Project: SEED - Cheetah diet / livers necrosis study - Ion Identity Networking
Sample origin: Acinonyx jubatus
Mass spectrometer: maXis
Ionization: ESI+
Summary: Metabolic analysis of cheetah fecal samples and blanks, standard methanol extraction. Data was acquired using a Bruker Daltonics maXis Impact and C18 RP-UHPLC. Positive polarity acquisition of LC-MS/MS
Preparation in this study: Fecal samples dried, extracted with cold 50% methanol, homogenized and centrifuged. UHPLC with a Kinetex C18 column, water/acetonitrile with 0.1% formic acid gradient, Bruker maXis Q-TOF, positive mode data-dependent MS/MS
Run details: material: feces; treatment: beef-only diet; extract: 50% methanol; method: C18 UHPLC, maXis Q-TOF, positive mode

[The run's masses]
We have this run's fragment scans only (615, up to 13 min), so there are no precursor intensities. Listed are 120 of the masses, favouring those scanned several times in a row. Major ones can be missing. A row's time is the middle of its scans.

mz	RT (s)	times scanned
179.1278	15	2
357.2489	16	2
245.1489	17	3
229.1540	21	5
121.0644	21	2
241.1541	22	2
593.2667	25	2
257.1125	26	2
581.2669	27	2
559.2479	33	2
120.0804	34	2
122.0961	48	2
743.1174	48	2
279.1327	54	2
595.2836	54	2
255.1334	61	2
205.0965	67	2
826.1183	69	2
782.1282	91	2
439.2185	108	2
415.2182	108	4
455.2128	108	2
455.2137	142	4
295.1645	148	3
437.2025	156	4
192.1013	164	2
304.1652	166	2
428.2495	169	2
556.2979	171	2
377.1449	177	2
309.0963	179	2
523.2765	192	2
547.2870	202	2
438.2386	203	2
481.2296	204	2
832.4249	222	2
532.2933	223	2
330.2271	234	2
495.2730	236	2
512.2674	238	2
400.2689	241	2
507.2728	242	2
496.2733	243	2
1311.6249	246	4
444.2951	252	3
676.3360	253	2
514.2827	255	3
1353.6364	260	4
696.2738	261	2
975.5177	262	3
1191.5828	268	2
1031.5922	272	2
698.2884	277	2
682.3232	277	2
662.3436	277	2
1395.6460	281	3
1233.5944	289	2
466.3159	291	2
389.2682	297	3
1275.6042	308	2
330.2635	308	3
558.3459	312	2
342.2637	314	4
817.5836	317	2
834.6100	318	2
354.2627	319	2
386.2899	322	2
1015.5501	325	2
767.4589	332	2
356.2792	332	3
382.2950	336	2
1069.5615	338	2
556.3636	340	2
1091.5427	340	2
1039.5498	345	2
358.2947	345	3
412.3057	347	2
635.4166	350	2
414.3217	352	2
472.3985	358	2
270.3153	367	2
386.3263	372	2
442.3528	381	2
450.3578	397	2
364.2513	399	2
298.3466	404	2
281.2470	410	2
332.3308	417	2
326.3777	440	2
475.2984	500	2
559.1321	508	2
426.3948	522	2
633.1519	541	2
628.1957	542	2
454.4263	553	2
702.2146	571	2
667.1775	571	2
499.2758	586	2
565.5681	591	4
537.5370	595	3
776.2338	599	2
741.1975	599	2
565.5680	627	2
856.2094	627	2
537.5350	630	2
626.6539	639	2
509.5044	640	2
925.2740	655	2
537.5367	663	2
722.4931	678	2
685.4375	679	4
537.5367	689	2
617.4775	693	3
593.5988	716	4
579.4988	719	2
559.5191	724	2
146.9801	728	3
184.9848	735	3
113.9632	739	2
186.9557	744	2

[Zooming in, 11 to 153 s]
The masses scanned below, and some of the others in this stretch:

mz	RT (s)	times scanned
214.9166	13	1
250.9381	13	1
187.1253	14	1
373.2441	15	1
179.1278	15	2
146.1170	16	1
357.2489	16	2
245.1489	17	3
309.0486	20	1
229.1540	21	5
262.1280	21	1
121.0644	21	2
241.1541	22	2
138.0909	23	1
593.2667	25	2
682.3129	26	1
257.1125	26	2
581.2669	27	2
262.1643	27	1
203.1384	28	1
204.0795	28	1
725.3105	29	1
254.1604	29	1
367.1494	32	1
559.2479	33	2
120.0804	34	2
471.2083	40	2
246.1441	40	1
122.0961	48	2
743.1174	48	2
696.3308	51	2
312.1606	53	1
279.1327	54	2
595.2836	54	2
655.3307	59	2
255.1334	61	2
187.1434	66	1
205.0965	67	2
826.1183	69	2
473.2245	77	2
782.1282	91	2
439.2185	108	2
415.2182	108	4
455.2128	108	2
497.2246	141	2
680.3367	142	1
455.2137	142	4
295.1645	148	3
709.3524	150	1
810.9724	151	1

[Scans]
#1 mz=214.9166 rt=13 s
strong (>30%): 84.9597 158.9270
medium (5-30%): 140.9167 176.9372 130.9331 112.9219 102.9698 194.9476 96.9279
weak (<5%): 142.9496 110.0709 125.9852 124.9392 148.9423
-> Reads as inorganic or metal-containing ion. Estimated probability 0.80.

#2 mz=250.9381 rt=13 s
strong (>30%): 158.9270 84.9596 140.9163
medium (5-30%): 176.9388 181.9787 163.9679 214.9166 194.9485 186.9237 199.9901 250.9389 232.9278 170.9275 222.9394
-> Reads as inorganic or metal-containing ion. Estimated probability 0.80.

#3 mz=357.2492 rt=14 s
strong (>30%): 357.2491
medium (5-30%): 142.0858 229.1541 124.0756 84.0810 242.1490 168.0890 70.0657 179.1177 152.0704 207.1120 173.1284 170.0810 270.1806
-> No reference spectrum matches. Formula candidates: C17H33N4O4+ 0.36. Small ions: 170.0810 C8H12NO3+, 152.0704 C8H10NO2+, 124.0756 C7H10NO+, 84.0810 C5H10N+, 70.0657 C4H8N+.

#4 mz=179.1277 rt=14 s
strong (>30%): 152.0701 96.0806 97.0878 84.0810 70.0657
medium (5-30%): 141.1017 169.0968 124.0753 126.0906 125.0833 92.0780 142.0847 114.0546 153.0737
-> Tentative composition C9H15N4+. This spectrum alone may not be enough to confirm it. Estimated probability 0.76.
Annotated peaks:
70.0657: C4H8N+ loss of C5H7N3
84.0810: C5H10N+ loss of C4H5N3
96.0806: C6H10N+ loss of C3H5N3

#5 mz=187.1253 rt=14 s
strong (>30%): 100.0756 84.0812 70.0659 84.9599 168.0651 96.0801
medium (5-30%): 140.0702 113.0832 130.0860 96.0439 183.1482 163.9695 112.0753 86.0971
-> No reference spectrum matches. No formula scored well. Small ions: 96.0801 C6H10N+, 84.0812 C5H10N+.

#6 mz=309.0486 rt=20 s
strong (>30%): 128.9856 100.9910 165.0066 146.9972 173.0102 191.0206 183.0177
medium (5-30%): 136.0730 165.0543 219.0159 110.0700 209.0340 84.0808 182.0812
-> Likely calcium adduct ion: CaC9H17O9+. Estimated probability 0.72.

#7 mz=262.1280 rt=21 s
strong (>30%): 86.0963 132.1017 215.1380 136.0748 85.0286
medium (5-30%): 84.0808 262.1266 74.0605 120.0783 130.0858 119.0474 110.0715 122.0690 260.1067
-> Ion C11H20NO6+, likely [M+H]+ of C11H19NO6; structure open. Estimated probability 0.74.
Annotated peaks:
74.0605: C3H8NO+ loss of C8H12O5
84.0808: C5H10N+ loss of C6H10O6
85.0286: C4H5O2+ loss of C7H15NO4
86.0963: C5H12N+ loss of C6H8O6
130.0858: C6H12NO2+ loss of C5H8O4
132.1017: C6H14NO2+ loss of C5H6O4
136.0748: C8H10NO+
262.1266: C11H20NO6+ (precursor)

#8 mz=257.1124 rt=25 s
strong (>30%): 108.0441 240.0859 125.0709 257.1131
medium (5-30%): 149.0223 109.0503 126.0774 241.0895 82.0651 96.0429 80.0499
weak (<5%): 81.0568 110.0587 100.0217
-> Tentatively 1-(beta-Ribofuranosyl)-1,4-dihydronicotinamide, NC(=O)C1=CN(C2OC(CO)C(O)C2O)C=CC1 (C11H16N2O5, [M+H]+). Estimated probability 0.55.
Annotated peaks:
80.0499: C5H6N+ loss of C6H11NO5
82.0651: C5H8N+ loss of C6H9NO5
108.0441: C6H6NO+ loss of C5H11NO4
125.0709: C6H9N2O+ loss of C5H8O4
149.0223: C8H5O3+
240.0859: C11H14NO5+ loss of NH3
257.1131: C11H17N2O5+ (precursor)
Candidates for C11H16N2O5 [M+H]+, with the chance of each:
1-(beta-Ribofuranosyl)-1,4-dihydronicotinamide, NC(=O)C1=CN(C2OC(CO)C(O)C2O)C=CC1 55%
NC(=O)C1=CN(C2(O)COC(CO)C2O)C=CC1 3%
none of these 42%

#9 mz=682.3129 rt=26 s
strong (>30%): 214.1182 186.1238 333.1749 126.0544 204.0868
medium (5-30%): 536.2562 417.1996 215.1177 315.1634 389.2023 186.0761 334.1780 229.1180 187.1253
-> Ion C27H48N5O15+, likely [M+H]+ of C27H47N5O15; structure open. A better scan would help confirm this. Estimated probability 0.85.
Annotated peaks:
126.0544: C6H8NO2+
186.1238: C8H16N3O2+
214.1182: C9H16N3O3+
215.1177: C13H15N2O+
229.1180: C10H17N2O4+
315.1634: C12H27O9+
333.1749: C13H25N4O6+
417.1996: C19H31NO9+•
536.2562: C21H38N5O11+ loss of C6H10O4

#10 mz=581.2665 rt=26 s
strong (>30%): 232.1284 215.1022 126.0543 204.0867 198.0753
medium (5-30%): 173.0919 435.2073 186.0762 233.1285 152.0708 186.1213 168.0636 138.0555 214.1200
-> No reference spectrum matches. No formula scored well. Losses from the precursor: C6H10O4 to 435.2073. Small ions: 152.0708 C8H10NO2+, 138.0555 C7H8NO2+.

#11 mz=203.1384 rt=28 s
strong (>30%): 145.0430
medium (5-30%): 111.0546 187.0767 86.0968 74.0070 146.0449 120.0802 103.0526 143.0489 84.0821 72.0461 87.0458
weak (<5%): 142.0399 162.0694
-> Composition C9H19N2O3+; not identified further. A better scan would help confirm this. Some main peaks are unassigned, so the spectrum may be mixed.

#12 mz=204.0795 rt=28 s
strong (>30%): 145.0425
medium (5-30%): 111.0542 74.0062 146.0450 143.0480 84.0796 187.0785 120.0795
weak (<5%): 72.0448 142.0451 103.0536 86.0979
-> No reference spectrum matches. Formula candidates: C7H14N3O2S+ 0.15. Small ions: 111.0542 C5H7N2O+.

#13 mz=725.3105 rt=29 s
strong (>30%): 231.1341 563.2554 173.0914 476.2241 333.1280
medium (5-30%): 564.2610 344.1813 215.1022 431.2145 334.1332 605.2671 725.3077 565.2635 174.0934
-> Tentative composition C29H49N4O17+. Estimated probability 0.71.
Annotated peaks:
173.0914: C7H13N2O3+
215.1022: C9H15N2O4+
231.1341: C10H19N2O4+
344.1813: C15H26N3O6+
563.2554: C23H39N4O12+ loss of C6H10O5
605.2671: C25H41N4O13+ loss of C4H8O4
725.3077: C29H49N4O17+ (precursor)

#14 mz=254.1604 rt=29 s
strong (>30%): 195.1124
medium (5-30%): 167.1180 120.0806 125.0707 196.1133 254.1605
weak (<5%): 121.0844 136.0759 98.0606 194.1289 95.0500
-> Tentatively Verpacamide A, NC(N)=NCCCC1NC(=O)C2CCCN2C1=O or a related isomer (C11H19N5O2, [M+H]+). Estimated probability 0.69. Likely class: Carboxylic acids and derivatives.
Annotated peaks:
98.0606: C5H8NO+ loss of C6H12N4O
120.0806: C8H10N+ loss of C3H10N4O2
125.0707: C6H9N2O+ loss of C5H11N3O
136.0759: C8H10NO+ loss of C3H10N4O
167.1180: C9H15N2O+ loss of C2H5N3O
195.1124: C10H15N2O2+ loss of CH5N3
254.1605: C11H20N5O2+ (precursor)

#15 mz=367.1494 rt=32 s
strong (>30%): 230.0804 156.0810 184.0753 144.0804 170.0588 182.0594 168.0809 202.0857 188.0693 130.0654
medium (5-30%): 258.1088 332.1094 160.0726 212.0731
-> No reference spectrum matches. No formula scored well. Small ions: 156.0810 C11H10N+, 144.0804 C10H10N+, 130.0654 C9H8N+.

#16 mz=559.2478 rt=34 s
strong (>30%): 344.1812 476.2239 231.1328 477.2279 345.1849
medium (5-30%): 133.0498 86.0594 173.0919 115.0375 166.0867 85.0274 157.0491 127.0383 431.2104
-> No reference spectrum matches. No formula scored well. Small ions: 166.0867 C9H12NO2+, 86.0594 C4H8NO+, 85.0274 C4H5O2+.

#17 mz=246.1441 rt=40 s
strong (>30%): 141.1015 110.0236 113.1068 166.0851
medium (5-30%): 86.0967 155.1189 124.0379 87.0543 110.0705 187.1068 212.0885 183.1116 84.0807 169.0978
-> Tentatively Asn-Leu, CC(C)CC(NC(=O)C(N)CC(N)=O)C(=O)O or a related isomer (C10H19N3O4, [M+H]+). Estimated probability 0.64. Likely class: Carboxylic acids and derivatives.
Annotated peaks:
84.0807: C5H10N+ loss of C5H10N2O4
86.0967: C5H12N+ loss of C5H8N2O4
87.0543: C3H7N2O+ loss of C7H13NO3
110.0236: C5H4NO2+
110.0705: C5H8N3+ loss of C5H12O4
113.1068: C6H13N2+ loss of C4H7NO4
141.1015: C7H13N2O+ loss of C3H7NO3
166.0851: C9H12NO2+
183.1116: C9H15N2O2+ loss of CH5NO2
187.1068: C8H15N2O3+ loss of C2H5NO

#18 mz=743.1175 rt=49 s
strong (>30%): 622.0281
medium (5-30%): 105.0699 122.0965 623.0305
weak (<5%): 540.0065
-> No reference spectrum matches. No formula scored well. Small ions: 122.0965 C8H12N+, 105.0699 C8H9+.

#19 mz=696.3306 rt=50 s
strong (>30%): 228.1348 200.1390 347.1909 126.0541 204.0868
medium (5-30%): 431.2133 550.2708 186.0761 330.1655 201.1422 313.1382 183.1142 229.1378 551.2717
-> Ion C28H50N5O15+, likely [M+H]+ of C28H49N5O15; structure open. Estimated probability 0.79.
Annotated peaks:
126.0541: C6H8NO2+
200.1390: C9H18N3O2+
313.1382: C14H21N2O6+
330.1655: C14H24N3O6+
347.1909: C14H27N4O6+
550.2708: C22H40N5O11+ loss of C6H10O4
Candidates for C28H49N5O15 [M+H]+, with the chance of each:
CC(=O)NC1C(NC(=O)CC(N)C(=O)NC(CC(C)C)C(=O)NC(C(=O)O)C(C)OC2OC(C)C(O)C(O)C2O)OC(CO)C(O)C1O (in silico) 12%
none of these 88%

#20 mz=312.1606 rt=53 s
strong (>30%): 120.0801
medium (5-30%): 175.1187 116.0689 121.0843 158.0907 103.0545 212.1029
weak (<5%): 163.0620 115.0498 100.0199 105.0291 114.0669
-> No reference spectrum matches. No formula scored well. Small ions: 120.0801 C8H10N+, 103.0545 C8H7+.

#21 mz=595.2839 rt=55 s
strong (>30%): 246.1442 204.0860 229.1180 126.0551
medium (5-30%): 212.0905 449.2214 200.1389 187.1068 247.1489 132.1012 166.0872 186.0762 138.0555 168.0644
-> Ion C24H43N4O13+, likely [M+H]+ of C24H42N4O13; structure open. Estimated probability 0.86.
Annotated peaks:
126.0551: C6H8NO2+
132.1012: C6H14NO2+
138.0555: C7H8NO2+
168.0644: C8H10NO3+
186.0762: C8H12NO4+
187.1068: C8H15N2O3+
200.1389: C9H18N3O2+
204.0860: C8H14NO5+
212.0905: C10H14NO4+
229.1180: C10H17N2O4+
246.1442: C10H20N3O4+

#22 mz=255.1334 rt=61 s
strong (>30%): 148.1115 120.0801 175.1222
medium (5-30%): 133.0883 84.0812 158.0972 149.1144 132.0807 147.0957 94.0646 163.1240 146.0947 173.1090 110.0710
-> Ion C12H19N2O4+, likely [M+H]+ of C12H18N2O4; structure open. Estimated probability 0.89.
Annotated peaks:
84.0812: C5H10N+ loss of C7H9NO4
94.0646: C6H8N+ loss of C6H11NO4
120.0801: C8H10N+ loss of C4H9NO4
132.0807: C9H10N+ loss of C3H9NO4
133.0883: C9H11N+•
148.1115: C10H14N+ loss of C2H5NO4
175.1222: C11H15N2+ loss of CH4O4

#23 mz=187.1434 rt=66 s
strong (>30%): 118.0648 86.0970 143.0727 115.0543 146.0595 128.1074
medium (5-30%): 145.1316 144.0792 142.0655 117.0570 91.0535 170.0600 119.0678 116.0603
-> Tentatively N-(5-acetamidopentyl)acetamide, CC(=O)NCCCCCNC(C)=O (C9H18N2O2, [M+H]+). Some main peaks are unassigned, so the spectrum may be mixed.

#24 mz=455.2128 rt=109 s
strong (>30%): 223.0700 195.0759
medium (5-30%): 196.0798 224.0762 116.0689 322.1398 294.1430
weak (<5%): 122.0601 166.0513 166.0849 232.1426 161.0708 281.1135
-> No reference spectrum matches. Formula candidates: C20H31N4O8+ 0.14.

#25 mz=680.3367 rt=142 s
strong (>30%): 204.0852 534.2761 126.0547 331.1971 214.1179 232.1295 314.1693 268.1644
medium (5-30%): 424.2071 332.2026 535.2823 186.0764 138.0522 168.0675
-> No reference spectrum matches. No formula scored well. Losses from the precursor: C6H10O4 to 534.2761. Small ions: 126.0547 C6H8NO2+.

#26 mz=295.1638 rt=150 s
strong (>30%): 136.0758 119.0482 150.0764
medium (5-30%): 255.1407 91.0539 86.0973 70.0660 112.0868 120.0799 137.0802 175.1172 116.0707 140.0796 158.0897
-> Likely H-Tyr-Leu-OH, CC(C)CC(NC(=O)C(N)Cc1ccc(O)cc1)C(=O)O or a close isomer (C15H22N2O4, [M+H]+). Estimated probability 0.88. Likely class: Carboxylic acids and derivatives. A better scan would help confirm this.
Annotated peaks:
91.0539: C7H7+
116.0707: C5H10NO2+ loss of C10H13NO2
119.0482: C8H7O+ loss of C7H16N2O3
120.0799: C8H10N+ loss of C7H13NO4
136.0758: C8H10NO+ loss of C7H13NO3
150.0764: C5H12NO4+ loss of C10H11N
Candidates for C15H22N2O4 [M+H]+, with the chance of each:
H-Tyr-Leu-OH, CC(C)CC(NC(=O)C(N)Cc1ccc(O)cc1)C(=O)O 36%
H-Tyr-Ile-OH, CCC(C)C(NC(=O)C(N)Cc1ccc(O)cc1)C(=O)O 8%
none of these 56%

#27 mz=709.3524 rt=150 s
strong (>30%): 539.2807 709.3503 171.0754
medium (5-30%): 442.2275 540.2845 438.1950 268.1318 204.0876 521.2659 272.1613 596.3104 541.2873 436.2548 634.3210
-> Tentative composition C31H49N8O11+. Estimated probability 0.67.
Annotated peaks:
171.0754: C7H11N2O3+
204.0876: C9H10N5O+
268.1318: C17H18NO2+
272.1613: C13H18N7+
634.3210: C29H44N7O9+ loss of C2H5NO2
709.3503: C31H49N8O11+ (precursor)

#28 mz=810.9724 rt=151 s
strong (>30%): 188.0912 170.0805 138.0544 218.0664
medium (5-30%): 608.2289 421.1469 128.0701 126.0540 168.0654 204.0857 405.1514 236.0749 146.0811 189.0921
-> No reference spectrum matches. No formula scored well. Small ions: 168.0654 C8H10NO3+, 146.0811 C6H12NO3+.

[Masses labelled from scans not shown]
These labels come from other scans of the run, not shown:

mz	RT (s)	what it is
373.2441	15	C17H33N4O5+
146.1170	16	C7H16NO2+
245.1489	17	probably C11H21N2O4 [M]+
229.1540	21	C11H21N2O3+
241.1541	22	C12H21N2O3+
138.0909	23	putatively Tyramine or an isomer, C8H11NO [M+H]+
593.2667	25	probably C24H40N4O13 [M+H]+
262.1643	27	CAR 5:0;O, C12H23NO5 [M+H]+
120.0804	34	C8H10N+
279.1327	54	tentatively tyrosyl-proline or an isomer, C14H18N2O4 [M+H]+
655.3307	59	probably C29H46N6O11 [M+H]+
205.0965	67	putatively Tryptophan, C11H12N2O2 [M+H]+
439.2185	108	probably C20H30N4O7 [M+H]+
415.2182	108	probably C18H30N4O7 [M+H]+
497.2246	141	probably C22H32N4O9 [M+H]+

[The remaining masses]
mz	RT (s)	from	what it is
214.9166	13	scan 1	probably an inorganic or metal-containing ion
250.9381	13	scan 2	probably an inorganic or metal-containing ion
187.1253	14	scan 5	unknown
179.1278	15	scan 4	tentatively C9H15N4+
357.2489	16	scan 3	unknown
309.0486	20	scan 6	probably a calcium adduct ion
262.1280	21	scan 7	probably C11H19NO6 [M+H]+
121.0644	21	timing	probably [M+H-NH3]+ of the molecule that gives 138.0909 (putatively Tyramine or an isomer)
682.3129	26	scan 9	probably C27H47N5O15 [M+H]+
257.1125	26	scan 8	tentatively 1-(beta-Ribofuranosyl)-1,4-dihydronicotinamide, C11H16N2O5 [M+H]+
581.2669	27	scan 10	unknown
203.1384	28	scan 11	probably C9H19N2O3+ (the spectrum may be mixed)
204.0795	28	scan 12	unknown
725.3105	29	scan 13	tentatively C29H49N4O17+
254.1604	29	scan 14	tentatively Verpacamide A or an isomer, C11H19N5O2 [M+H]+
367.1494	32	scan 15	unknown
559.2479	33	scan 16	unknown
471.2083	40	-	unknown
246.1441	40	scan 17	tentatively Asn-Leu or an isomer, C10H19N3O4 [M+H]+
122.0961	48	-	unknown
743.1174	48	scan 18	unknown
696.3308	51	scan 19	probably C28H49N5O15 [M+H]+
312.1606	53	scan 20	unknown
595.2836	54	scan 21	probably C24H42N4O13 [M+H]+
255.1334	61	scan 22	probably C12H18N2O4 [M+H]+
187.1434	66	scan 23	tentatively N-(5-acetamidopentyl)acetamide, C9H18N2O2 [M+H]+ (the spectrum may be mixed)
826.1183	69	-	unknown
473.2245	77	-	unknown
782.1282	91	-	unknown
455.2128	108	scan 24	unknown
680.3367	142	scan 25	unknown
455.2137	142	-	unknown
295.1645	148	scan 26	likely H-Tyr-Leu-OH or an isomer, C15H22N2O4 [M+H]+
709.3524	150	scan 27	tentatively C31H49N8O11+
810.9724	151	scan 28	unknown

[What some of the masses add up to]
- At 23 s, 2 masses probably come from one molecule, putatively Tyramine or an isomer (C8H11NO): 138.0909 [M+H]+ and 121.0644 [M+H-NH3]+.